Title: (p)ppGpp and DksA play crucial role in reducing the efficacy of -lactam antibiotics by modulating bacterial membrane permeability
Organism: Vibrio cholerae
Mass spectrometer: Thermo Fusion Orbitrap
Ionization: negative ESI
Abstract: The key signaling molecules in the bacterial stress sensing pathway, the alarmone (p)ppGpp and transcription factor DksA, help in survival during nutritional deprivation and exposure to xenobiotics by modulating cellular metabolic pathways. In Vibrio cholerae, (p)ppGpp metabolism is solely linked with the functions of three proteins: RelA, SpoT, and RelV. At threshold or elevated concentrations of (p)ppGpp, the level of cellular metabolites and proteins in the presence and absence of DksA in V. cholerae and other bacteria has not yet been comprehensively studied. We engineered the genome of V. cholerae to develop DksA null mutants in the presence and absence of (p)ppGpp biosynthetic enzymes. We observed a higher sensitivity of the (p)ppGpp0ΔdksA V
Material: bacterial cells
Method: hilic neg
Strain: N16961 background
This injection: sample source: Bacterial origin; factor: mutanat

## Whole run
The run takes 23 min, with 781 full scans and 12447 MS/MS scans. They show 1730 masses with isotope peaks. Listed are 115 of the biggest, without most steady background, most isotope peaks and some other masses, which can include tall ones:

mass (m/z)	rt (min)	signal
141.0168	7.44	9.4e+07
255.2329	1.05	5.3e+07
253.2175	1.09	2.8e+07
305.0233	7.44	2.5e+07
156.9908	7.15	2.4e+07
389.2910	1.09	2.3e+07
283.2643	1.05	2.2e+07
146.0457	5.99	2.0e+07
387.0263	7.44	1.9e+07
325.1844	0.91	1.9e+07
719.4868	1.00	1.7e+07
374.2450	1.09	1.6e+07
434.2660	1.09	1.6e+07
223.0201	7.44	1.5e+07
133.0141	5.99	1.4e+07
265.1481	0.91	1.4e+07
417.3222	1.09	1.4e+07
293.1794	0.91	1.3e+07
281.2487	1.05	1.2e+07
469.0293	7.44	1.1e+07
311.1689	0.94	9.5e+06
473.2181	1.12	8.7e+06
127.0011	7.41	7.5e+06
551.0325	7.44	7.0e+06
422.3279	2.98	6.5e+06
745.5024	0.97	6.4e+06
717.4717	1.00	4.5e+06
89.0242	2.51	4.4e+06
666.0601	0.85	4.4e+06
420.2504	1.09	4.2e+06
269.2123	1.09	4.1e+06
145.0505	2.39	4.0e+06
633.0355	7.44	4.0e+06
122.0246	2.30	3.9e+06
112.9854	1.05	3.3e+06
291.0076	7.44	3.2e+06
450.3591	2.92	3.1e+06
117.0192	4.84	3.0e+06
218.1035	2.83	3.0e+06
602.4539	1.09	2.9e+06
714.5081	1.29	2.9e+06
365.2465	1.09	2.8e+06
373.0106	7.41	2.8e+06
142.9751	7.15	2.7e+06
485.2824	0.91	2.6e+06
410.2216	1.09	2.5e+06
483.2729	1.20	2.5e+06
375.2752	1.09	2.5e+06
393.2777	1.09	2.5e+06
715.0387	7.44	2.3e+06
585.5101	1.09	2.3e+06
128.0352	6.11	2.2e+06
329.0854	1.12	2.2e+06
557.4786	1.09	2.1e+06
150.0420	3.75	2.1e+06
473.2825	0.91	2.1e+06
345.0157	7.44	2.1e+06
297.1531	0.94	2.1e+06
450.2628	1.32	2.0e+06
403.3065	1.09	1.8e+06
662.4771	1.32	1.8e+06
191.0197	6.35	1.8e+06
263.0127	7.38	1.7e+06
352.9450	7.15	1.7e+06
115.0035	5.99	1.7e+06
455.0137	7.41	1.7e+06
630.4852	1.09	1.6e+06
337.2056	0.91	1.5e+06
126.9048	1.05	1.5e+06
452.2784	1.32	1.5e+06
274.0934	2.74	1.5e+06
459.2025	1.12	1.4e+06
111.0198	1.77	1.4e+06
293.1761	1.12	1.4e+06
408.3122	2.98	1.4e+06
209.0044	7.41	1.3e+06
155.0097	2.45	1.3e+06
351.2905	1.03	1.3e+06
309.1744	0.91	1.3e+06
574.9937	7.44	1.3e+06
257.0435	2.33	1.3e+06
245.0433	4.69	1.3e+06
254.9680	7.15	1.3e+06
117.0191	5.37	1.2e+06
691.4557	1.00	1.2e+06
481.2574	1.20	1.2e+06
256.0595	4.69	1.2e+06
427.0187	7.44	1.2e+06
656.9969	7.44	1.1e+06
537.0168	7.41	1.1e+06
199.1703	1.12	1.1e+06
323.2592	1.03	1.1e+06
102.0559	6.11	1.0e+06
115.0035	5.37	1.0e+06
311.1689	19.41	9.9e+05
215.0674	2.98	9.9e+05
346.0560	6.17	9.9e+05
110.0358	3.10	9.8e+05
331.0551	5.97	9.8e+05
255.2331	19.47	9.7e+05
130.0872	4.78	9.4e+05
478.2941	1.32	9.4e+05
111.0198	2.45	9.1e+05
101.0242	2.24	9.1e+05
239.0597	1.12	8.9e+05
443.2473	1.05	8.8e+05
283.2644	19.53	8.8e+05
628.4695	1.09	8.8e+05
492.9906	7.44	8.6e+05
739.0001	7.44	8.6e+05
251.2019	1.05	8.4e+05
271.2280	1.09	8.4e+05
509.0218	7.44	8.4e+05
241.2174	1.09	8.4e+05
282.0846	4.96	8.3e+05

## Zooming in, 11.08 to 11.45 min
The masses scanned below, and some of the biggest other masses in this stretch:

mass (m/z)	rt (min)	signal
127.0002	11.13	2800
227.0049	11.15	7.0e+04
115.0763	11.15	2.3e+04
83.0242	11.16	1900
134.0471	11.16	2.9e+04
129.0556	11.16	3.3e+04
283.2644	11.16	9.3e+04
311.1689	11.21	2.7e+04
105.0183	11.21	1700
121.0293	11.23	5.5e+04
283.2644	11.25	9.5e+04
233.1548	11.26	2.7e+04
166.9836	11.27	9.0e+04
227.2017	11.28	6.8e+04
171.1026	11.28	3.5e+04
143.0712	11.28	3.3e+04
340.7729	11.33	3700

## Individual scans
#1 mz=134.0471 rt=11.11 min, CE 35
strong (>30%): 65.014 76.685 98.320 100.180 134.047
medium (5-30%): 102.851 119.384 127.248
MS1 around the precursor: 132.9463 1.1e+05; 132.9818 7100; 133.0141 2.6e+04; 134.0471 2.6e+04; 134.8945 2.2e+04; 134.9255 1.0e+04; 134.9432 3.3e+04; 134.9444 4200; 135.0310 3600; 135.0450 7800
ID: Ion formula C5H4N5-; adduct and structure open. A better scan would help confirm this. Much of the strong signal is not assigned to this ion.

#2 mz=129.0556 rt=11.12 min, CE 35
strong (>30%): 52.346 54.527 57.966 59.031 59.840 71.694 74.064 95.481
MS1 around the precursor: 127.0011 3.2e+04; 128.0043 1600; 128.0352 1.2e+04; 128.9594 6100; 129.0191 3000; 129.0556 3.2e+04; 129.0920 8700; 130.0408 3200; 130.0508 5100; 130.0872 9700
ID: Ion formula C6H9O3-; adduct and structure open. A better scan would help confirm this. Much of the strong signal is not assigned to this ion.

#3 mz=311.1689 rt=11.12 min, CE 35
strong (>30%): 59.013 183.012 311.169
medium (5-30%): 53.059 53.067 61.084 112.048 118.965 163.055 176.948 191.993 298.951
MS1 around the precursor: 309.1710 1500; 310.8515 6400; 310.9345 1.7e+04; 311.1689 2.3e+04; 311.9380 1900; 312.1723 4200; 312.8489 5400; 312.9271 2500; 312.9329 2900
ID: Ion formula C17H27O3S-; adduct and structure open. A better scan would help confirm this. The spectrum may be mixed.

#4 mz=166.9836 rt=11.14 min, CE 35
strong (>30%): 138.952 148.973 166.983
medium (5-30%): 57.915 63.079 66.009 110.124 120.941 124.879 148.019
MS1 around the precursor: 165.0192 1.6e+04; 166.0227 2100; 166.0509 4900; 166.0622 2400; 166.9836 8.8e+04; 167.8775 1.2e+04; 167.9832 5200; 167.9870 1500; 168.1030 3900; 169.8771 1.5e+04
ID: Likely inorganic or metal-containing ion. A better scan would help confirm this.

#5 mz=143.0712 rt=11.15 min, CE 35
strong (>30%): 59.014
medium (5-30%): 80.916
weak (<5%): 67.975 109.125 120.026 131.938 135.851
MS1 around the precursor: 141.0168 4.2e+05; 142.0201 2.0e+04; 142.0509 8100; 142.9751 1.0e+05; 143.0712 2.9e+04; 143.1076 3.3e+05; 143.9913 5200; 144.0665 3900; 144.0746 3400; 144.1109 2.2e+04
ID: C7H11O3-; most likely C7H12O3 as [M-H]-. No structure assigned. A better scan would help confirm this. The spectrum may be mixed.
Peaks: 59.014 C2H3O2-

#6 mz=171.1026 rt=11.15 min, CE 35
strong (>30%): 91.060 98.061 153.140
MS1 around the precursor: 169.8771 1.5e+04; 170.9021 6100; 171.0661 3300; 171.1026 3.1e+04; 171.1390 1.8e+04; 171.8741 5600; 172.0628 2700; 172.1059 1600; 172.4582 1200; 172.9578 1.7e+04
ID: Best ion formula, uncertain: C9H15O3-. A better scan would help confirm this. Much of the strong signal is not assigned to this ion.

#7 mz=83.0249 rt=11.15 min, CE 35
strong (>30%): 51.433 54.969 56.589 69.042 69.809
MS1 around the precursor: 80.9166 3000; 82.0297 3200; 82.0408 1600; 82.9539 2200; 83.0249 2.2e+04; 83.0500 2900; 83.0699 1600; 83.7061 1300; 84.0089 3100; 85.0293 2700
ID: Best ion formula, uncertain: C3H3N2O-. A better scan would help confirm this. Much of the strong signal is not assigned to this ion.

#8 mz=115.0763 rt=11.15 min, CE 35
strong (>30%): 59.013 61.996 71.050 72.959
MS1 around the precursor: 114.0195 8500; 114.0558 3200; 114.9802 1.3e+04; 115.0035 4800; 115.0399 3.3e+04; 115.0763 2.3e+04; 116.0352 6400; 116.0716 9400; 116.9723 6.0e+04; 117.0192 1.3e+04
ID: Best ion formula, uncertain: C6H11O2-. The spectrum may be mixed.
Peaks: 71.050 C4H7O-; 59.013 C2H3O2-

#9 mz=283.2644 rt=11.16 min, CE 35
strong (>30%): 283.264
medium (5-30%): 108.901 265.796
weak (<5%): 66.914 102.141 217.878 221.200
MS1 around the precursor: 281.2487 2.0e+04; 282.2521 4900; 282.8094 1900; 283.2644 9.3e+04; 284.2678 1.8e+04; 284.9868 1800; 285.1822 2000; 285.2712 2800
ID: Best ion formula, uncertain: C18H35O2-.

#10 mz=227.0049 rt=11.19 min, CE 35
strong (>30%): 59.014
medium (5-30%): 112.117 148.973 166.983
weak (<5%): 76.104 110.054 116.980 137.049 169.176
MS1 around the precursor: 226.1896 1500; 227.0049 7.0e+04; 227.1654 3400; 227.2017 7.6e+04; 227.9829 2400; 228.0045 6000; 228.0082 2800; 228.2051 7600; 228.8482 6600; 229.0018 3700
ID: Not annotated. The spectrum may be mixed.

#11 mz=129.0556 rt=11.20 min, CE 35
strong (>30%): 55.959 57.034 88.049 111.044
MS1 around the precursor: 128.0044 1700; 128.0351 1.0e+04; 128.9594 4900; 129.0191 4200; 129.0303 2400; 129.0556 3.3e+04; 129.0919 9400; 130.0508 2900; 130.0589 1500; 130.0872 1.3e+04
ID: Best ion formula, uncertain: C6H9O3-.

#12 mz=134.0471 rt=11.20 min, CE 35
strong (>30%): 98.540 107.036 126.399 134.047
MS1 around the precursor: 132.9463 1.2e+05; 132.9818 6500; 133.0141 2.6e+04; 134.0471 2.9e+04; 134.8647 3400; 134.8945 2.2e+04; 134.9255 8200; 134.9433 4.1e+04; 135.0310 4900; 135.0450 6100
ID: Ion formula C5H4N5-; adduct and structure open. A better scan would help confirm this.

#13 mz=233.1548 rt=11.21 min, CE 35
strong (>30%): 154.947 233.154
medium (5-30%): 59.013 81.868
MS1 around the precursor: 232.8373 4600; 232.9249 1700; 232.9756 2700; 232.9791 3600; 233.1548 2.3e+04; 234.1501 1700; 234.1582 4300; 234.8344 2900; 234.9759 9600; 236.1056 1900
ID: Ion formula C15H21O2-; adduct and structure open. A better scan would help confirm this.

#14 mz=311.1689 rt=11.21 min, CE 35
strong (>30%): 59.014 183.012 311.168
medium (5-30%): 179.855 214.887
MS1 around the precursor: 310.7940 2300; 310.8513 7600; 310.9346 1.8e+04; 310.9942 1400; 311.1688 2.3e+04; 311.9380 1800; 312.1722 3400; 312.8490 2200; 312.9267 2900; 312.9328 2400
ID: C17H27O3S-; most likely C17H28O3S as [M-H]-. No structure assigned. A better scan would help confirm this. The spectrum may be mixed.
Peaks: 311.168 precursor; 183.012 C8H7O3S-; 59.014 C2H3O2-

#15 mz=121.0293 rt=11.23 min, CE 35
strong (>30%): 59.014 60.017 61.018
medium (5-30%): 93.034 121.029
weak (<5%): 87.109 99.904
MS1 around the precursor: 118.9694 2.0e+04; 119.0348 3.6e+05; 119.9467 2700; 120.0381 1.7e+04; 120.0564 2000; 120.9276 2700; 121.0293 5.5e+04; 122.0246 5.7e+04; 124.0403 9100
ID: C7H5O2-; most likely C7H6O2 as [M-H]-. No structure assigned. Much of the strong signal is not assigned to this ion.

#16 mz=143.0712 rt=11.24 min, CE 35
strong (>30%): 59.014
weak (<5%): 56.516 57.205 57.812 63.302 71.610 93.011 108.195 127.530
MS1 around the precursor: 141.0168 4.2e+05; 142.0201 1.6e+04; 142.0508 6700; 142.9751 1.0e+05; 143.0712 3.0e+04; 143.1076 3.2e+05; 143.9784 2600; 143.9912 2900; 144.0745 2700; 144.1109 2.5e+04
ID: C7H11O3-; most likely C7H12O3 as [M-H]-. No structure assigned. A better scan would help confirm this. The spectrum may be mixed.
Peaks: 59.014 C2H3O2-

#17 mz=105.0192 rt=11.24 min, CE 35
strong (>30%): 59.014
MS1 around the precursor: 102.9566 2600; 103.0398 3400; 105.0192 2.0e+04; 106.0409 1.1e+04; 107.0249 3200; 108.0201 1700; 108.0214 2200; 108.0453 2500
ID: Best ion formula, uncertain: C3H5O4-. A better scan would help confirm this.
Peaks: 59.014 C2H3O2-

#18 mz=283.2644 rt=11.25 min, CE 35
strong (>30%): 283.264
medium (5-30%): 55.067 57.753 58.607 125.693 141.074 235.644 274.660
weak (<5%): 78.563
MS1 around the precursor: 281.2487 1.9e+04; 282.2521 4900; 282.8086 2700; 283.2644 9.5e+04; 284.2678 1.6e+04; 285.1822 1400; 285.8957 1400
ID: Ion formula C18H35O2-; adduct and structure open. A better scan would help confirm this.

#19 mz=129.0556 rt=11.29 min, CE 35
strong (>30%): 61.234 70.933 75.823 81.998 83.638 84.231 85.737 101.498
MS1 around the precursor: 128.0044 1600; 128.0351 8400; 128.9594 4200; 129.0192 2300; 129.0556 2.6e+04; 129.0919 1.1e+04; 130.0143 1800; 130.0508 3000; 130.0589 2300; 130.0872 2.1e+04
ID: Best ion formula, uncertain: C6H9O3-. A better scan would help confirm this. Much of the strong signal is not assigned to this ion.

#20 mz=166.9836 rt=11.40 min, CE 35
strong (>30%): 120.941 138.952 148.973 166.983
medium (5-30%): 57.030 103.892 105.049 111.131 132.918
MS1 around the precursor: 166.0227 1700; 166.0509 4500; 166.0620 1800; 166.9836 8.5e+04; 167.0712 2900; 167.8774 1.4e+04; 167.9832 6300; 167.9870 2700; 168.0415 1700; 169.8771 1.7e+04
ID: Likely inorganic or metal-containing ion. A better scan would help confirm this.

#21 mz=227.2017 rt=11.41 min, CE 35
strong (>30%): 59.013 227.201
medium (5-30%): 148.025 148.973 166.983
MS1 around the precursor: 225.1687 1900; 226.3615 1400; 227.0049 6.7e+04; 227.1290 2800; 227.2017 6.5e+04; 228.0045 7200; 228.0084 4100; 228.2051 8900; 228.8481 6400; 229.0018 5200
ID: C14H27O2-; most likely C14H28O2 as [M-H]-. No structure assigned. Class: Fatty Acyls.
Possible structures for C14H28O2 [M-H]- (probability): Dodecyl acetate, CCCCCCCCCCCCOC(C)=O, p=11%; Myristic acid, CCCCCCCCCCCCCC(=O)O, p=10%; none of these, p=79%
Peaks: 227.201 precursor; 59.013 C2H3O2-

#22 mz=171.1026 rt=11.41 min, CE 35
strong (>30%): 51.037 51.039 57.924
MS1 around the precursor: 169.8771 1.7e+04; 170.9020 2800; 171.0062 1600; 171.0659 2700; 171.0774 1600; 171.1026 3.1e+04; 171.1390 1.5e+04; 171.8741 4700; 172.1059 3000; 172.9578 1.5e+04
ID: Best ion formula, uncertain: C9H15O3-. Much of the strong signal is not assigned to this ion.

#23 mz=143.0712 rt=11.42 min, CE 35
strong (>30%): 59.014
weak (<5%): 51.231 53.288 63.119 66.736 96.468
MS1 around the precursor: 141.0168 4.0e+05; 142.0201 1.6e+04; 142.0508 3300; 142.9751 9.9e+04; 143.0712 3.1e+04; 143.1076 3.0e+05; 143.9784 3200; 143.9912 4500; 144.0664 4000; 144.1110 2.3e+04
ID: C7H11O3-; most likely C7H12O3 as [M-H]-. No structure assigned. A better scan would help confirm this. The spectrum may be mixed.
Peaks: 59.014 C2H3O2-

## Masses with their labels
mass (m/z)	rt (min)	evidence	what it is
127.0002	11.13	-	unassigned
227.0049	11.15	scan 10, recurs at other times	unassigned (perhaps background, or a peak's tail)
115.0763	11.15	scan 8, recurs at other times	tentatively C6H11O2- (the spectrum may be mixed) (perhaps background, or a peak's tail)
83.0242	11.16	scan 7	tentatively C3H3N2O- (the spectrum may be mixed)
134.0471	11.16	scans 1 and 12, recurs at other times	probably C5H4N5- (the spectrum may be mixed) (perhaps background, or a peak's tail)
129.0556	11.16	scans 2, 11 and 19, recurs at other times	probably C6H9O3- (the spectrum may be mixed) (perhaps background, or a peak's tail)
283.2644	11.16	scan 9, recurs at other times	tentatively C18H35O2- (perhaps background, or a peak's tail)
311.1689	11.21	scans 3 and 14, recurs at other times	probably C17H28O3S [M-H]- (the spectrum may be mixed) (perhaps background, or a peak's tail)
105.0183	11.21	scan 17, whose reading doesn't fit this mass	unassigned
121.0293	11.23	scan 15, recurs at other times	probably C7H6O2 [M-H]- (the spectrum may be mixed) (perhaps background, or a peak's tail)
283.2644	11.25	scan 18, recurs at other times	probably C18H35O2- (perhaps background, or a peak's tail)
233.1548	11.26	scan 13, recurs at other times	probably C15H21O2- (perhaps background, or a peak's tail)
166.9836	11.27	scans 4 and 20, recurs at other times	probably an inorganic or metal-containing ion (perhaps background, or a peak's tail)
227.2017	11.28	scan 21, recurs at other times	probably C14H28O2 [M-H]- (perhaps background, or a peak's tail)
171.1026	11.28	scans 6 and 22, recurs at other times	tentatively C9H15O3- (the spectrum may be mixed) (perhaps background, or a peak's tail)
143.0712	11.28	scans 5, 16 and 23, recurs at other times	probably C7H12O3 [M-H]- (the spectrum may be mixed) (perhaps background, or a peak's tail)
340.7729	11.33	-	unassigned